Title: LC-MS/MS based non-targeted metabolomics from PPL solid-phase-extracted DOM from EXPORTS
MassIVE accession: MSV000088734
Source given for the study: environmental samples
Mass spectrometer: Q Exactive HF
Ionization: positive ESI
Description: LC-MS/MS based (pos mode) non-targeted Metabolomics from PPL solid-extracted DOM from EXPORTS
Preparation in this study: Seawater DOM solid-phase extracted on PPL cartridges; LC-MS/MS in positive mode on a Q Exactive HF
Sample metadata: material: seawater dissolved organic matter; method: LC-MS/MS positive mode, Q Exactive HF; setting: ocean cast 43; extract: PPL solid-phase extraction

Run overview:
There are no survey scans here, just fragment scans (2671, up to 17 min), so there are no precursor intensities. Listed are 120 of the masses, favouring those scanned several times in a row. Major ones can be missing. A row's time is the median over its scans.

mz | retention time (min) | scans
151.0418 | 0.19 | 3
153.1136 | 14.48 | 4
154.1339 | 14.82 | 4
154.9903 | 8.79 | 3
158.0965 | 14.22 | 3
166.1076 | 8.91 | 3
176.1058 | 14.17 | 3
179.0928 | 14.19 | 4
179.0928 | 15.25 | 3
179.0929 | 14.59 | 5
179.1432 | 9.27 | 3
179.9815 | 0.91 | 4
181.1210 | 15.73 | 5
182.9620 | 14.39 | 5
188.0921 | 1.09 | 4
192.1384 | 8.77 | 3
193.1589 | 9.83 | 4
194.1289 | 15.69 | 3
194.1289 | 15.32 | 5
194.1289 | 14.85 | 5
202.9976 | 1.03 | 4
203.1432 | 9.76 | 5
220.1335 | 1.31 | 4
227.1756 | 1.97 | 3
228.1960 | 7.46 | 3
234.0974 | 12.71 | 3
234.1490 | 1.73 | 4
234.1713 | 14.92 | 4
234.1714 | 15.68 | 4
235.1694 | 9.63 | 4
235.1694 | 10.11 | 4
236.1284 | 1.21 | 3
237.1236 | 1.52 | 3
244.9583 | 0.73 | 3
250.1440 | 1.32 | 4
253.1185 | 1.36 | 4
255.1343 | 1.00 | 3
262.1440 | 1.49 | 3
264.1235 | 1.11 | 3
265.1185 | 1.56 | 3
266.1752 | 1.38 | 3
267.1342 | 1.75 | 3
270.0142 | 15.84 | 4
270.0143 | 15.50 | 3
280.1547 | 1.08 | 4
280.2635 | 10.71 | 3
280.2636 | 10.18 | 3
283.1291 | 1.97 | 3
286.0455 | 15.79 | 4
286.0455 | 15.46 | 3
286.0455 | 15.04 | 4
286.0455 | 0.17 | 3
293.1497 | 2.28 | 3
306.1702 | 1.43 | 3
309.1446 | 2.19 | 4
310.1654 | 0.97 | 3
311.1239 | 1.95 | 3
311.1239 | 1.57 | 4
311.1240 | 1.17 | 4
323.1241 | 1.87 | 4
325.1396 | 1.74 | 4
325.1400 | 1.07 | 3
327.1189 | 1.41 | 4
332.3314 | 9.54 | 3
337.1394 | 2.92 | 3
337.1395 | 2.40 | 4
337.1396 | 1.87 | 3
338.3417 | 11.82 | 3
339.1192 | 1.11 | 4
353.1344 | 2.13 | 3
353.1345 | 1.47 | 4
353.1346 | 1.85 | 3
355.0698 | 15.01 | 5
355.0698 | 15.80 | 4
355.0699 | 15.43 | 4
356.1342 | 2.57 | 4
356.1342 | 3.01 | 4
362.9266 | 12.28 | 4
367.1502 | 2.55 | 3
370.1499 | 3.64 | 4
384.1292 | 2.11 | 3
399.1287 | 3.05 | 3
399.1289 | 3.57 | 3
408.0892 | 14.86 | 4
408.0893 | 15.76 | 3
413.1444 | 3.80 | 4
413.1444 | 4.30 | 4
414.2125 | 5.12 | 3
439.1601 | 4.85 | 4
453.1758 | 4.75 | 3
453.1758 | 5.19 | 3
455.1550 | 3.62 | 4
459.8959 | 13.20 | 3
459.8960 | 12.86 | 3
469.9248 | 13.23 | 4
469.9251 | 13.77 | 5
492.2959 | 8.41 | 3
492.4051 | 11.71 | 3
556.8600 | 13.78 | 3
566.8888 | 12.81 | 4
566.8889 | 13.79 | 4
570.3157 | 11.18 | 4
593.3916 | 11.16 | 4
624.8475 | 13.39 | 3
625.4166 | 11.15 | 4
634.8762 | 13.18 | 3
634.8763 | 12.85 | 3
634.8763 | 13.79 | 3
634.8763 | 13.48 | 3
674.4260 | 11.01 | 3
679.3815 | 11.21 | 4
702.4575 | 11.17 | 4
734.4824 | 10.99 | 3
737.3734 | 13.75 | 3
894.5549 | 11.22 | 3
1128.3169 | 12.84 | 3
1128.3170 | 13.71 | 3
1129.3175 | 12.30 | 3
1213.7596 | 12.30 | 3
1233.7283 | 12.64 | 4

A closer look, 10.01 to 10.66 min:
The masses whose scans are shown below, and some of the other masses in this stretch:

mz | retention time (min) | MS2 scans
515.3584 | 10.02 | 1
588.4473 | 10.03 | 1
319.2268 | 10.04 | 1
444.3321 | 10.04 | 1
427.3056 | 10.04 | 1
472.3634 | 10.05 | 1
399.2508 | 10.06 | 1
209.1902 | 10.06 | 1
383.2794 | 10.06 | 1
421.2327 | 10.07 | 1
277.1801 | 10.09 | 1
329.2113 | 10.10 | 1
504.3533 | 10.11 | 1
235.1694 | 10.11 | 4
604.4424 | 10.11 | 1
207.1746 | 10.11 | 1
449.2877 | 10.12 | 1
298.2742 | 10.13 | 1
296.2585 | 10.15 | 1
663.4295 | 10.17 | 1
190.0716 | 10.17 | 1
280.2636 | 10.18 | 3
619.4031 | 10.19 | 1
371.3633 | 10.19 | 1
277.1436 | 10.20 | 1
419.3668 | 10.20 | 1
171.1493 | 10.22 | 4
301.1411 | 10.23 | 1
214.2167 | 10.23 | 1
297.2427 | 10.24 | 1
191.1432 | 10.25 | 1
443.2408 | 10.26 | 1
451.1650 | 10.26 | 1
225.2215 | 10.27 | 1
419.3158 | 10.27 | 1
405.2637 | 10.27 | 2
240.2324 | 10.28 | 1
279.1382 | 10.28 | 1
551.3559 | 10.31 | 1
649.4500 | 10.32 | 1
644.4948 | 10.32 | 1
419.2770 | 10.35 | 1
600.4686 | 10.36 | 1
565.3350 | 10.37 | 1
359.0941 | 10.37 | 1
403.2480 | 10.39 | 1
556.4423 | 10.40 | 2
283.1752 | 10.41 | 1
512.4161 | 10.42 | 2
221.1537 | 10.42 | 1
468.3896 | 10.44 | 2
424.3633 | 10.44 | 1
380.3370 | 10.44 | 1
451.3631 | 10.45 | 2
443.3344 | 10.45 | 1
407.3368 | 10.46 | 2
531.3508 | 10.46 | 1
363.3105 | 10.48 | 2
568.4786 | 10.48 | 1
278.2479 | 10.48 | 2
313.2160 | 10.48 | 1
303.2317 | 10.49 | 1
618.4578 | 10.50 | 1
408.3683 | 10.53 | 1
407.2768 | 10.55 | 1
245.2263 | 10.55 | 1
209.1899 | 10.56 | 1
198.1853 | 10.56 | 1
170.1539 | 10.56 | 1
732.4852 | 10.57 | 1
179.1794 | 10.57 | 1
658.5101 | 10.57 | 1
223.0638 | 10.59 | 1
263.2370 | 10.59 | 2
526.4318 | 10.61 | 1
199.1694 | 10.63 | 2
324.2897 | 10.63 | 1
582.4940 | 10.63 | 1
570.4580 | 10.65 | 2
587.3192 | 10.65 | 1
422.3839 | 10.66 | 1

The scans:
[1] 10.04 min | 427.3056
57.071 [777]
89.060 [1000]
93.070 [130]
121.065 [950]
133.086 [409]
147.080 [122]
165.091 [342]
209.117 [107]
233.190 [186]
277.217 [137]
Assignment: Tentatively CC(C)(C)CC(C)(C)c1ccc(OCCOCCOCCOCCOCCO)cc1 (C24H42O6, [M+H]+). (p = 0.69). Likely class: Benzene and substituted derivatives.
Chance of each structure for C24H42O6 [M+H]+:
- 69% CC(C)(C)CC(C)(C)c1ccc(OCCOCCOCCOCCOCCO)cc1
- 31% something else
Fragment ions:
- 57.071 = C4H9+
- 93.070 = C7H9+
- 121.065 = C8H9O+
- 147.080 = C10H11O+
- 165.091 = C10H13O2+
- 209.117 = C12H17O3+
- 233.190 = C16H25O+ (loss of C8H18O5)
- 277.217 = C18H29O2+ (loss of C6H14O4)

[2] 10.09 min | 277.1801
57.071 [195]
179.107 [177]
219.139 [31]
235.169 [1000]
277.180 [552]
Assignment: [M+H]+ of C17H24O3; a weak lead is (2,6-ditert-butyl-4-formylphenyl) acetate, CC(=O)Oc1c(C(C)(C)C)cc(C=O)cc1C(C)(C)C or something close to it. (p = 0.50).
Chance of each structure for C17H24O3 [M+H]+:
- 38% (2,6-ditert-butyl-4-formylphenyl) acetate, CC(=O)Oc1c(C(C)(C)C)cc(C=O)cc1C(C)(C)C
- 5% (2,4-ditert-butyl-6-formylphenyl) acetate, CC(=O)Oc1c(C=O)cc(C(C)(C)C)cc1C(C)(C)C
- 3% (3,6-ditert-butyl-2-formylphenyl) acetate, CC(=O)Oc1c(C(C)(C)C)ccc(C(C)(C)C)c1C=O
- 3% CC(=O)OC=C1C=C(C(C)(C)C)C(=O)C(C(C)(C)C)=C1
- 51% something else
Fragment ions:
- 57.071 = C4H9+
- 179.107 = C11H15O2+ (loss of C6H10O)
- 235.169 = C15H23O2+ (loss of C2H2O)
- 277.180 = precursor

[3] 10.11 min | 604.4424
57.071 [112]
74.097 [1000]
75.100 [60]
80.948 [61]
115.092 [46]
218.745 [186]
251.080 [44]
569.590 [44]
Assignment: By mass alone: 74.097 C4H12N+, 57.071 C4H9+. Candidate ion formulas, none certain: C32H62NO9+ 0.34. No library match.

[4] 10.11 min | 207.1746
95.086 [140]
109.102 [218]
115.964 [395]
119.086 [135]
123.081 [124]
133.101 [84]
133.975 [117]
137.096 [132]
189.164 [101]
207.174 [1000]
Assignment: Ion C14H23O+, likely [M+H]+ of C14H22O; structure open. (p = 0.75).
Fragment ions:
- 95.086 = C7H11+ (loss of C7H12O)
- 109.102 = C8H13+ (loss of C6H10O)
- 119.086 = C9H11+ (loss of C5H12O)
- 123.081 = C8H11O+ (loss of C6H12)
- 133.101 = C10H13+ (loss of C4H10O)
- 137.096 = C9H13O+ (loss of C5H10)
- 189.164 = C14H21+ (loss of H2O)
- 207.174 = precursor

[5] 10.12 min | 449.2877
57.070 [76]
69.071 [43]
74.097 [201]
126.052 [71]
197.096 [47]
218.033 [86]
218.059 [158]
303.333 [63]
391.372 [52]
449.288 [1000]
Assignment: Elutes with scan 1, and together they fit one molecule, C24H42O6, as [M+H]+ there and [M+Na]+ here. The ion is then C24H42NaO6+.

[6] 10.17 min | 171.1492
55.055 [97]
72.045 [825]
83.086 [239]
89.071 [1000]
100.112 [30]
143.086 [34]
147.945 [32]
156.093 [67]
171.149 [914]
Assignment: Ion C9H19N2O+, likely [M+H]+ of C9H18N2O; structure open. (p = 0.90).
Chance of each structure for C9H18N2O [M+H]+:
- 14% 3-Cyclohexyl-1,1-dimethylurea, CN(C)C(=O)NC1CCCCC1
- 86% something else
Fragment ions:
- 55.055 = C4H7+ (loss of C5H12N2O)
- 72.045 = C3H6NO+ (loss of C6H13N)
- 83.086 = C6H11+ (loss of C3H8N2O)
- 89.071 = C3H9N2O+ (loss of C6H10)
- 171.149 = precursor

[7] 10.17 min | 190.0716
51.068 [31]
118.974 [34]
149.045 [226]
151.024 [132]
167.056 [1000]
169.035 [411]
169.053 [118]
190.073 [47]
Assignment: Likely siloxane background ion. (p = 0.95)

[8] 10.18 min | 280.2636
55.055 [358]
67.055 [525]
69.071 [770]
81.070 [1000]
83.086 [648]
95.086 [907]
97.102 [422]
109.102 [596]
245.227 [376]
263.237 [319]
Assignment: Tentatively the lipid FA 18:2 amide (C18H33NO, [M+H]+). (p = 0.66).
Fragment ions:
- 55.055 = C4H7+
- 67.055 = C5H7+
- 69.071 = C5H9+
- 81.070 = C6H9+ (loss of C12H25NO)
- 83.086 = C6H11+ (loss of C12H23NO)
- 95.086 = C7H11+ (loss of C11H23NO)
- 97.102 = C7H13+ (loss of C11H21NO)
- 109.102 = C8H13+ (loss of C10H21NO)
- 245.227 = C18H29+ (loss of H2O + NH3)
- 263.237 = C18H31O+ (loss of NH3)

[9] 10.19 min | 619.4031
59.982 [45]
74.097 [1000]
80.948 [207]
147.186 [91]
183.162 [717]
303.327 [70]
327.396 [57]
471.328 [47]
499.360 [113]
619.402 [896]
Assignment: Composition C30H60NaO11+; not identified further. Another ion of the same compound would help confirm this. Some main peaks are unassigned, so the spectrum may be mixed.

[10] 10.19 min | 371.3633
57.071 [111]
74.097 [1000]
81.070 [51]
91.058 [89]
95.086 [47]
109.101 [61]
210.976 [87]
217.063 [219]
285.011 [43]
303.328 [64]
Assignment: Tentative composition C22H47N2O2+. (p = 0.86).
Fragment ions:
- 57.071 = C4H9+
- 74.097 = C4H12N+
- 81.070 = C6H9+
- 95.086 = C7H11+
- 109.101 = C8H13+

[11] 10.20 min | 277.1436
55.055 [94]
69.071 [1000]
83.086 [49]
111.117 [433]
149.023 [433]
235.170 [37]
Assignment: Composition C16H21O4+; not identified further. (p = 0.99).
Fragment ions:
- 55.055 = C4H7+
- 69.071 = C5H9+
- 83.086 = C6H11+ (loss of C10H10O4)
- 111.117 = C8H15+ (loss of C8H6O4)
- 149.023 = C8H5O3+ (loss of C8H16O)

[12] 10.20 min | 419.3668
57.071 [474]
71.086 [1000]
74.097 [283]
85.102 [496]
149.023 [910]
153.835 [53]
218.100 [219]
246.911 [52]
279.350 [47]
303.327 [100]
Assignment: By mass alone: 149.023 C8H5O3+, 85.102 C6H13+, 74.097 C4H12N+, 71.086 C5H11+. Commonly read as 149.023 (phthalate), though other structures fit. No confident formula. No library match.

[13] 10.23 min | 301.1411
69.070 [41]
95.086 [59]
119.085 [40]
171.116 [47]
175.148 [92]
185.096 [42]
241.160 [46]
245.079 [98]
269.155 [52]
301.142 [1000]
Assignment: Tentative composition C16H22NaO4+. (p = 0.90).
Chance of each structure for C16H22O4 [M+Na]+:
- 5% CC(C)=CCc1c(O)cc(O)c(C(=O)CC(C)C)c1O
- 5% CCC(C)C(=O)c1c(O)cc(O)c(CC=C(C)C)c1O
- 3% CC(C)=CCc1c(O)cc(O)c(C(=O)C(C)(C)C)c1O
- 87% something else
Fragment ions:
- 69.070 = C5H9+
- 95.086 = C7H11+
- 119.085 = C9H11+ (loss of C7H11NaO4)
- 175.148 = C13H19+ (loss of C3H3NaO4)
- 185.096 = C13H13O+
- 245.079 = C12H14NaO4+ (loss of C4H8)
- 301.142 = precursor

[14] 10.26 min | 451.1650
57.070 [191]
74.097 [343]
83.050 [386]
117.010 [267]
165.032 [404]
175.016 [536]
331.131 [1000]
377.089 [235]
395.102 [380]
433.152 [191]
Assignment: Tentative composition C19H33O8P2+. (p = 0.61).
Fragment ions:
- 57.070 = C4H9+
- 83.050 = C5H7O+
- 165.032 = C5H10O4P+
- 175.016 = C6H8O4P+
- 395.102 = C15H25O8P2+ (loss of C4H8)

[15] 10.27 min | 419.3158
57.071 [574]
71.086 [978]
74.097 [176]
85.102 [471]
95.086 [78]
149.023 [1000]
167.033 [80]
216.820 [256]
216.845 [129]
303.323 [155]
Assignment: Ion C26H43O4+, likely [M+H]+ of C26H42O4; structure open. (p = 0.95). Likely class: Benzene and substituted derivatives.
Fragment ions:
- 57.071 = C4H9+
- 71.086 = C5H11+
- 85.102 = C6H13+
- 95.086 = C7H11+
- 149.023 = C8H5O3+

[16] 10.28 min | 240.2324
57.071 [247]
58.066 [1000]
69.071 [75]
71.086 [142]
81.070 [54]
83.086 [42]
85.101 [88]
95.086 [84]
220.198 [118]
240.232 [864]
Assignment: Ion C15H30NO+, likely [M+H]+ of C15H29NO; structure open. (p = 0.77).
Fragment ions:
- 57.071 = C4H9+ (loss of C11H21NO)
- 58.066 = C3H8N+ (loss of C12H22O)
- 69.071 = C5H9+ (loss of C10H21NO)
- 71.086 = C5H11+ (loss of C10H19NO)
- 81.070 = C6H9+ (loss of C9H21NO)
- 83.086 = C6H11+ (loss of C9H19NO)
- 85.101 = C6H13+ (loss of C9H17NO)
- 95.086 = C7H11+ (loss of C8H19NO)
- 240.232 = precursor

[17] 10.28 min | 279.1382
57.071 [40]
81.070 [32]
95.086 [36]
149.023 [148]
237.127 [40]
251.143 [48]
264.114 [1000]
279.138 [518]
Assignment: Composition C19H19O2+; not identified further. (p = 1.00).
Fragment ions:
- 57.071 = C4H9+
- 251.143 = C18H19O+ (loss of CO)
- 264.114 = C18H16O2+•
- 279.138 = precursor

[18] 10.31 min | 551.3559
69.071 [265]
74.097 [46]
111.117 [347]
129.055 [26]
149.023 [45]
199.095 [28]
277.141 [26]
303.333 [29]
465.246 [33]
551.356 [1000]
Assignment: Ion C29H52NaO8+, likely [M+Na]+ of C29H52O8; structure open. (p = 0.90). Likely class: Phenol ethers. Another ion of the same compound would help confirm this.
Fragment ions:
- 69.071 = C5H9+
- 111.117 = C8H15+
- 129.055 = C6H9O3+
- 149.023 = C8H5O3+
- 199.095 = C8H16NaO4+
- 277.141 = C14H22NaO4+
- 465.246 = C23H38NaO8+ (loss of C6H14)
- 551.356 = precursor

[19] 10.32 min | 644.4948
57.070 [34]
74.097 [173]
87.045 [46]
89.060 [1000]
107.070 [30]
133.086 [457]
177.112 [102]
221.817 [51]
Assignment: [M+NH4]+ of C32H66O11; a weak lead is CCCCCCCCCCCCOCCOCCOCCOCCOCCOCCOCCOCCOCCOCCO or something close to it. (p = 0.65). Likely class: Organooxygen compounds.
Fragment ions:
- 87.045 = C4H7O2+
- 89.060 = C4H9O2+
- 133.086 = C6H13O3+
- 177.112 = C8H17O4+

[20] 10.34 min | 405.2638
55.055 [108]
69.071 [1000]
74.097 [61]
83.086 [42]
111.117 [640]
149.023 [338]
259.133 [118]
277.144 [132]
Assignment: Composition C24H37O5+; not identified further. (p = 0.94).
Fragment ions:
- 55.055 = C4H7+
- 69.071 = C5H9+
- 83.086 = C6H11+
- 111.117 = C8H15+
- 149.023 = C8H5O3+
- 259.133 = C16H19O3+ (loss of C8H18O2)
- 277.144 = C16H21O4+ (loss of C8H16O)

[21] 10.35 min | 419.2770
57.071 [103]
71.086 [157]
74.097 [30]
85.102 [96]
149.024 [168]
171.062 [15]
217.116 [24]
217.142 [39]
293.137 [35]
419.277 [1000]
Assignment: By mass alone: 149.024 C8H5O3+, 85.102 C6H13+, 74.097 C4H12N+, 71.086 C5H11+. Commonly read as 149.024 (phthalate), though other structures fit. No confident formula. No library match.

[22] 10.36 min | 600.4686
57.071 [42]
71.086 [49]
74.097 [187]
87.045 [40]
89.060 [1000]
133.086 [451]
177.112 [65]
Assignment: [M+NH4]+ of C30H62O10; probably Polidocanol, CCCCCCCCCCCCOCCOCCOCCOCCOCCOCCOCCOCCOCCO or a near isomer. (p = 0.88). Likely class: Organooxygen compounds.
Fragment ions:
- 57.071 = C4H9+
- 71.086 = C5H11+
- 87.045 = C4H7O2+
- 89.060 = C4H9O2+
- 133.086 = C6H13O3+
- 177.112 = C8H17O4+

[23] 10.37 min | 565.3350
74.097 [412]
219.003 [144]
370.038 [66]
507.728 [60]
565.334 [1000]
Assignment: Composition C29H50NaO9+; not identified further. Another ion of the same compound would help confirm this.

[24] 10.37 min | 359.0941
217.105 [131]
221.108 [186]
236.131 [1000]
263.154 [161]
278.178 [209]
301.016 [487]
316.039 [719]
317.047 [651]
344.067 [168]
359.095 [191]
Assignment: Neutral losses: C3H6 to 317.047. Candidate ion formulas, none certain: C14H20ClN4O3S+ 0.11. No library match.

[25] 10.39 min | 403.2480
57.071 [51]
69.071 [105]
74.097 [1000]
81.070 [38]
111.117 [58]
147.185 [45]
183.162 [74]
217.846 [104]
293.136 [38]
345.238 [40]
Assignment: By mass alone: 111.117 C8H15+, 74.097 C4H12N+, 57.071 C4H9+. No confident formula. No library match.

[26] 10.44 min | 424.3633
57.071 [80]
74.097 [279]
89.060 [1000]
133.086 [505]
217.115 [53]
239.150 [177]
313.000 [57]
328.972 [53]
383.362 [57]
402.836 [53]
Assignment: Composition C22H50NO6+; not identified further. (p = 0.98). Likely class: Organooxygen compounds.
Fragment ions:
- 57.071 = C4H9+
- 239.150 = C10H23O6+ (loss of C12H27N)

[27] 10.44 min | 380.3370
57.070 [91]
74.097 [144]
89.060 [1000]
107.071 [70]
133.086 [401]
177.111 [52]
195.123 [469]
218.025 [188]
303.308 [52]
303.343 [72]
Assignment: [M+NH4]+ of C20H42O5; a weak lead is 3,6,9,12-Tetraoxatetracosan-1-ol, CCCCCCCCCCCCOCCOCCOCCOCCO or something close to it. (p = 0.67). Likely class: Organooxygen compounds.
Fragment ions:
- 57.070 = C4H9+
- 107.071 = C4H11O3+
- 195.123 = C8H19O5+ (loss of C12H27N)

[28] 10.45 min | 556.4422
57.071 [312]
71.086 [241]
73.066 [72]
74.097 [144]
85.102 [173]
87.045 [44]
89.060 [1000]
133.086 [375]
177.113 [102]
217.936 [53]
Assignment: [M+NH4]+ of C28H58O9; probably Octaethylene glycol monododecyl ether, CCCCCCCCCCCCOCCOCCOCCOCCOCCOCCOCCOCCO or a near isomer. (p = 0.74). Likely class: Organooxygen compounds.
Fragment ions:
- 57.071 = C4H9+
- 71.086 = C5H11+
- 73.066 = C4H9O+
- 85.102 = C6H13+
- 87.045 = C4H7O2+
- 89.060 = C4H9O2+
- 133.086 = C6H13O3+
- 177.113 = C8H17O4+

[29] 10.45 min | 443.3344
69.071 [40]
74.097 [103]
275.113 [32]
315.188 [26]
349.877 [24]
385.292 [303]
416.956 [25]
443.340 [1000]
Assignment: Tentative composition C23H48NaO6+. Another ion of the same compound would help confirm this.

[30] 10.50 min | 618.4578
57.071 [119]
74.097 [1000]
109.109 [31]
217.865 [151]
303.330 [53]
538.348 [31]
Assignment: By mass alone: 74.097 C4H12N+. Candidate ion formulas, none certain: C33H64NO9+ 0.18. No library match.

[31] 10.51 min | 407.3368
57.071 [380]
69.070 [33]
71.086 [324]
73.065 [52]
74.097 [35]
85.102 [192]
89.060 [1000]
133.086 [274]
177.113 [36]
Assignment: C22H46O6, seen as [M+H]+. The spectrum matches Laureth-5, C(CCCCCCCCCC)COCCOCCOCCOCCOCCO (MSI level 2). The spectrum does not place double bonds or branches. Class: Organooxygen compounds.
Fragment ions:
- 57.071 = C4H9+
- 69.070 = C5H9+
- 71.086 = C5H11+
- 73.065 = C4H9O+
- 85.102 = C6H13+

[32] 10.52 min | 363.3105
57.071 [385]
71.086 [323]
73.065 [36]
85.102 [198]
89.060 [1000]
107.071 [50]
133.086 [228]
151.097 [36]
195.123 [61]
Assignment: Appears at about the same time as scan 27, and together they fit one molecule, C20H42O5, as [M+NH4]+ there and [M+H]+ here. Putatively 3,6,9,12-Tetraoxatetracosan-1-ol (C20H42O5, [M+H]+): C(O)COCCOCCOCCOCCCCCCCCCCCC Chain, branch and double-bond positions are not determined.
Fragment ions:
- 57.071 = C4H9+
- 71.086 = C5H11+
- 73.065 = C4H9O+
- 85.102 = C6H13+
- 107.071 = C4H11O3+
- 151.097 = C6H15O4+
- 195.123 = C8H19O5+ (loss of C12H24)

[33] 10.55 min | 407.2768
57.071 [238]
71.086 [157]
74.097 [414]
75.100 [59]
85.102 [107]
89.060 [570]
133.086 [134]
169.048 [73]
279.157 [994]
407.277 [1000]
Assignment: By mass alone: 89.060 C4H9O2+, 85.102 C6H13+, 74.097 C4H12N+, 71.086 C5H11+. Commonly read as 89.060 (polyethylene glycol unit), though other structures fit. No confident formula. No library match.

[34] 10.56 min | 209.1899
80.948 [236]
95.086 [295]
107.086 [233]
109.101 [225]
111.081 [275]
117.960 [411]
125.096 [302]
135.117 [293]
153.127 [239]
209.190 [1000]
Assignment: Composition C14H25O+; not identified further. (p = 1.00).
Fragment ions:
- 95.086 = C7H11+ (loss of C7H14O)
- 107.086 = C8H11+ (loss of C6H14O)
- 109.101 = C8H13+ (loss of C6H12O)
- 111.081 = C7H11O+ (loss of C7H14)
- 125.096 = C8H13O+ (loss of C6H12)
- 135.117 = C10H15+ (loss of C4H10O)
- 153.127 = C10H17O+ (loss of C4H8)
- 209.190 = precursor

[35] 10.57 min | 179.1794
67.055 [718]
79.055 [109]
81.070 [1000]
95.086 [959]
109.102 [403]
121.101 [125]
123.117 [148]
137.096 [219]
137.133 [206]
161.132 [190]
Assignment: Composition C13H23+; not identified further. (p = 1.00).
Fragment ions:
- 67.055 = C5H7+ (loss of C8H16)
- 79.055 = C6H7+ (loss of C7H16)
- 81.070 = C6H9+ (loss of C7H14)
- 95.086 = C7H11+ (loss of C6H12)
- 109.102 = C8H13+ (loss of C5H10)
- 121.101 = C9H13+ (loss of C4H10)
- 123.117 = C9H15+ (loss of C4H8)
- 137.133 = C10H17+ (loss of C3H6)

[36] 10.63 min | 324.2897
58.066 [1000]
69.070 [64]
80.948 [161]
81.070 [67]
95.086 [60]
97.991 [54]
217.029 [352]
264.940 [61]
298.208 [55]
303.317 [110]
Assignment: Composition C20H38NO2+; not identified further. (p = 0.96).
Fragment ions:
- 58.066 = C3H8N+
- 69.070 = C5H9+
- 81.070 = C6H9+
- 95.086 = C7H11+

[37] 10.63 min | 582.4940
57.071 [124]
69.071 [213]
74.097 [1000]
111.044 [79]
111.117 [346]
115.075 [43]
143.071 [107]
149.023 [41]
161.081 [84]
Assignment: Tentative composition C31H68NO8+. The call may need more than this one scan. (p = 0.66).
Fragment ions:
- 57.071 = C4H9+
- 69.071 = C5H9+
- 111.044 = C6H7O2+
- 111.117 = C8H15+
- 115.075 = C6H11O2+
- 143.071 = C7H11O3+
- 161.081 = C7H13O4+

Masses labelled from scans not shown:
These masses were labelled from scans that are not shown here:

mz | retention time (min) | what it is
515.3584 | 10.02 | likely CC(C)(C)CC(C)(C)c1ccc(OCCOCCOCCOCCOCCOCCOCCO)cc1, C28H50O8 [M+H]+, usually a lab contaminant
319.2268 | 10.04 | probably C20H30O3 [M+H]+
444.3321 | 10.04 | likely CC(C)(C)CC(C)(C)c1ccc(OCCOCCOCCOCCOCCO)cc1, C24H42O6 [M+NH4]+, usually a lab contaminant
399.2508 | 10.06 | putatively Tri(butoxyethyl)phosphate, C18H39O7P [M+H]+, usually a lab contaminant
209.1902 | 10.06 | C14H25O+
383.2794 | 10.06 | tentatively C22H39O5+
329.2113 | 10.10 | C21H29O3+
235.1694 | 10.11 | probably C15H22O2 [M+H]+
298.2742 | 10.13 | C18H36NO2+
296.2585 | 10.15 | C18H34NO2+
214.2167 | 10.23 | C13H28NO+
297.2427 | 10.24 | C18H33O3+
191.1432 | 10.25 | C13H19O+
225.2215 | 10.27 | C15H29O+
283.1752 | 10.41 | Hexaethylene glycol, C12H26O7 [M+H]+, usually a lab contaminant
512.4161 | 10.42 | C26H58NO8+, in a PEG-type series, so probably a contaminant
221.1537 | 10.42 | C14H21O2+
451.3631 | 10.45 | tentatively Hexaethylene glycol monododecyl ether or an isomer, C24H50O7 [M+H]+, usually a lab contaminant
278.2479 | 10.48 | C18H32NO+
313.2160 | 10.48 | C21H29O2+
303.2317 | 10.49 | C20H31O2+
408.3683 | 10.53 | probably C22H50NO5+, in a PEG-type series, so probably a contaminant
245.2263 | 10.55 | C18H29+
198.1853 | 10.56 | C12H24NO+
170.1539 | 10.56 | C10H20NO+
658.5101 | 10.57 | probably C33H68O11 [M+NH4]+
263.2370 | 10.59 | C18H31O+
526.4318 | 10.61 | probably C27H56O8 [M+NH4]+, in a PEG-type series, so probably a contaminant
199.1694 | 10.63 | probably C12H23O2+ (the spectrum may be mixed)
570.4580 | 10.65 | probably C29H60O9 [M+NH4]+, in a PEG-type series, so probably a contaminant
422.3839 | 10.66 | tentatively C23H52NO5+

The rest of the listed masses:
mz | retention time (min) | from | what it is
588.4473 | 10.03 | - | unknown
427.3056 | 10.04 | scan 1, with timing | probably [M+H]+ of the molecule that gives 444.3321 (likely CC(C)(C)CC(C)(C)c1ccc(OCCOCCOCCOCCOCCO)cc1), usually a lab contaminant
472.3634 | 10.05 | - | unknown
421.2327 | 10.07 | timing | probably [M+Na]+ of the molecule that gives 399.2508 (putatively Tri(butoxyethyl)phosphate), usually a lab contaminant
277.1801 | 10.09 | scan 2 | tentatively (2,6-ditert-butyl-4-formylphenyl) acetate or an isomer, C17H24O3 [M+H]+, usually a lab contaminant
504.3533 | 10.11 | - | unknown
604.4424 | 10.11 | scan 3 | unknown
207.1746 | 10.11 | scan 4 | probably C14H22O [M+H]+
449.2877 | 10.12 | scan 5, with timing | probably [M+Na]+ of the molecule that gives 444.3321 (likely CC(C)(C)CC(C)(C)c1ccc(OCCOCCOCCOCCOCCO)cc1), usually a lab contaminant
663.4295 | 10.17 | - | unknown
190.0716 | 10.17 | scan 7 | probably a siloxane background ion
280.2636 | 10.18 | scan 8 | tentatively FA 18:2 amide, C18H33NO [M+H]+
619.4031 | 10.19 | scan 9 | probably C30H60NaO11+ (the spectrum may be mixed)
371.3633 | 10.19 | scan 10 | tentatively C22H47N2O2+
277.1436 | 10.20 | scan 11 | C16H21O4+
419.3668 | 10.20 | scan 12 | unknown
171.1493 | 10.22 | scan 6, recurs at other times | probably C9H18N2O [M+H]+ (perhaps background, or a peak's tail)
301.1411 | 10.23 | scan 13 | tentatively C16H22NaO4+
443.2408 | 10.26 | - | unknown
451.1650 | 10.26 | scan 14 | tentatively C19H33O8P2+
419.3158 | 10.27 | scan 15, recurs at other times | probably C26H42O4 [M+H]+ (perhaps background, or a peak's tail)
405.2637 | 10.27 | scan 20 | C24H37O5+
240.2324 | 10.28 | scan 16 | probably C15H29NO [M+H]+
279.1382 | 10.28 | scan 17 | C19H19O2+
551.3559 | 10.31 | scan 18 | probably C29H52O8 [M+Na]+
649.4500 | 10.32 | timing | probably [M+Na]+ of the molecule that gives 644.4948 (tentatively CCCCCCCCCCCCOCCOCCOCCOCCOCCOCCOCCOCCOCCOCCO or an isomer), usually a lab contaminant
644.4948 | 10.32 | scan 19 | tentatively CCCCCCCCCCCCOCCOCCOCCOCCOCCOCCOCCOCCOCCOCCO or an isomer, C32H66O11 [M+NH4]+, usually a lab contaminant
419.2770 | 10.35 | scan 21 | unknown
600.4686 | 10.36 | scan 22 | likely Polidocanol or an isomer, C30H62O10 [M+NH4]+, usually a lab contaminant
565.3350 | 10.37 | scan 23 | probably C29H50NaO9+
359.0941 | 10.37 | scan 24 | unknown
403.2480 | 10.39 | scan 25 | unknown
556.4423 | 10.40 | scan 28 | likely Octaethylene glycol monododecyl ether or an isomer, C28H58O9 [M+NH4]+, usually a lab contaminant
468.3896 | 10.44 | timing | probably [M+NH4]+ of the molecule that gives 451.3631 (tentatively Hexaethylene glycol monododecyl ether or an isomer), usually a lab contaminant
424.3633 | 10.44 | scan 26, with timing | probably [M+NH4]+ of the molecule that gives 407.3368 (putatively Laureth-5 or an isomer), usually a lab contaminant
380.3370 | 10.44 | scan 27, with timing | probably [M+NH4]+ of the molecule that gives 363.3105 (putatively 3,6,9,12-Tetraoxatetracosan-1-ol or an isomer), usually a lab contaminant
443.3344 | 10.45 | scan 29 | tentatively C23H48NaO6+
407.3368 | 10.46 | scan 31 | putatively Laureth-5 or an isomer, C22H46O6 [M+H]+, usually a lab contaminant
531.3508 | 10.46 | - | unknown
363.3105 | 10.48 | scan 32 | putatively 3,6,9,12-Tetraoxatetracosan-1-ol or an isomer, C20H42O5 [M+H]+, usually a lab contaminant
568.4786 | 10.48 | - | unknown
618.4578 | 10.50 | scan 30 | unknown
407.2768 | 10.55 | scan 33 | unknown
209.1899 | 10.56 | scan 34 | C14H25O+
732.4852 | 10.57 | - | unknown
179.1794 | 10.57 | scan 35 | C13H23+
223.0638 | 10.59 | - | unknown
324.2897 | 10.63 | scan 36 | C20H38NO2+
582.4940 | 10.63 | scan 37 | tentatively C31H68NO8+
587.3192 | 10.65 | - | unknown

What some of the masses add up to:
- At 10.04 min, 3 masses probably come from one molecule, likely CC(C)(C)CC(C)(C)c1ccc(OCCOCCOCCOCCOCCO)cc1 (C24H42O6), usually a lab contaminant: 444.3321 [M+NH4]+, 427.3056 [M+H]+ and 449.2877 [M+Na]+.
- At 10.06 min, 2 masses probably come from one molecule, putatively Tri(butoxyethyl)phosphate (C18H39O7P), usually a lab contaminant: 399.2508 [M+H]+ and 421.2327 [M+Na]+.
- At 10.32 min, 2 masses probably come from one molecule, tentatively CCCCCCCCCCCCOCCOCCOCCOCCOCCOCCOCCOCCOCCOCCO or an isomer (C32H66O11), usually a lab contaminant: 644.4948 [M+NH4]+ and 649.4500 [M+Na]+.
- At 10.45 min, 2 masses probably come from one molecule, tentatively Hexaethylene glycol monododecyl ether or an isomer (C24H50O7), usually a lab contaminant: 451.3631 [M+H]+ and 468.3896 [M+NH4]+.
- At 10.46 min, 2 masses probably come from one molecule, putatively Laureth-5 or an isomer (C22H46O6), usually a lab contaminant: 407.3368 [M+H]+ and 424.3633 [M+NH4]+.
- At 10.48 min, 2 masses probably come from one molecule, putatively 3,6,9,12-Tetraoxatetracosan-1-ol or an isomer (C20H42O5), usually a lab contaminant: 363.3105 [M+H]+ and 380.3370 [M+NH4]+.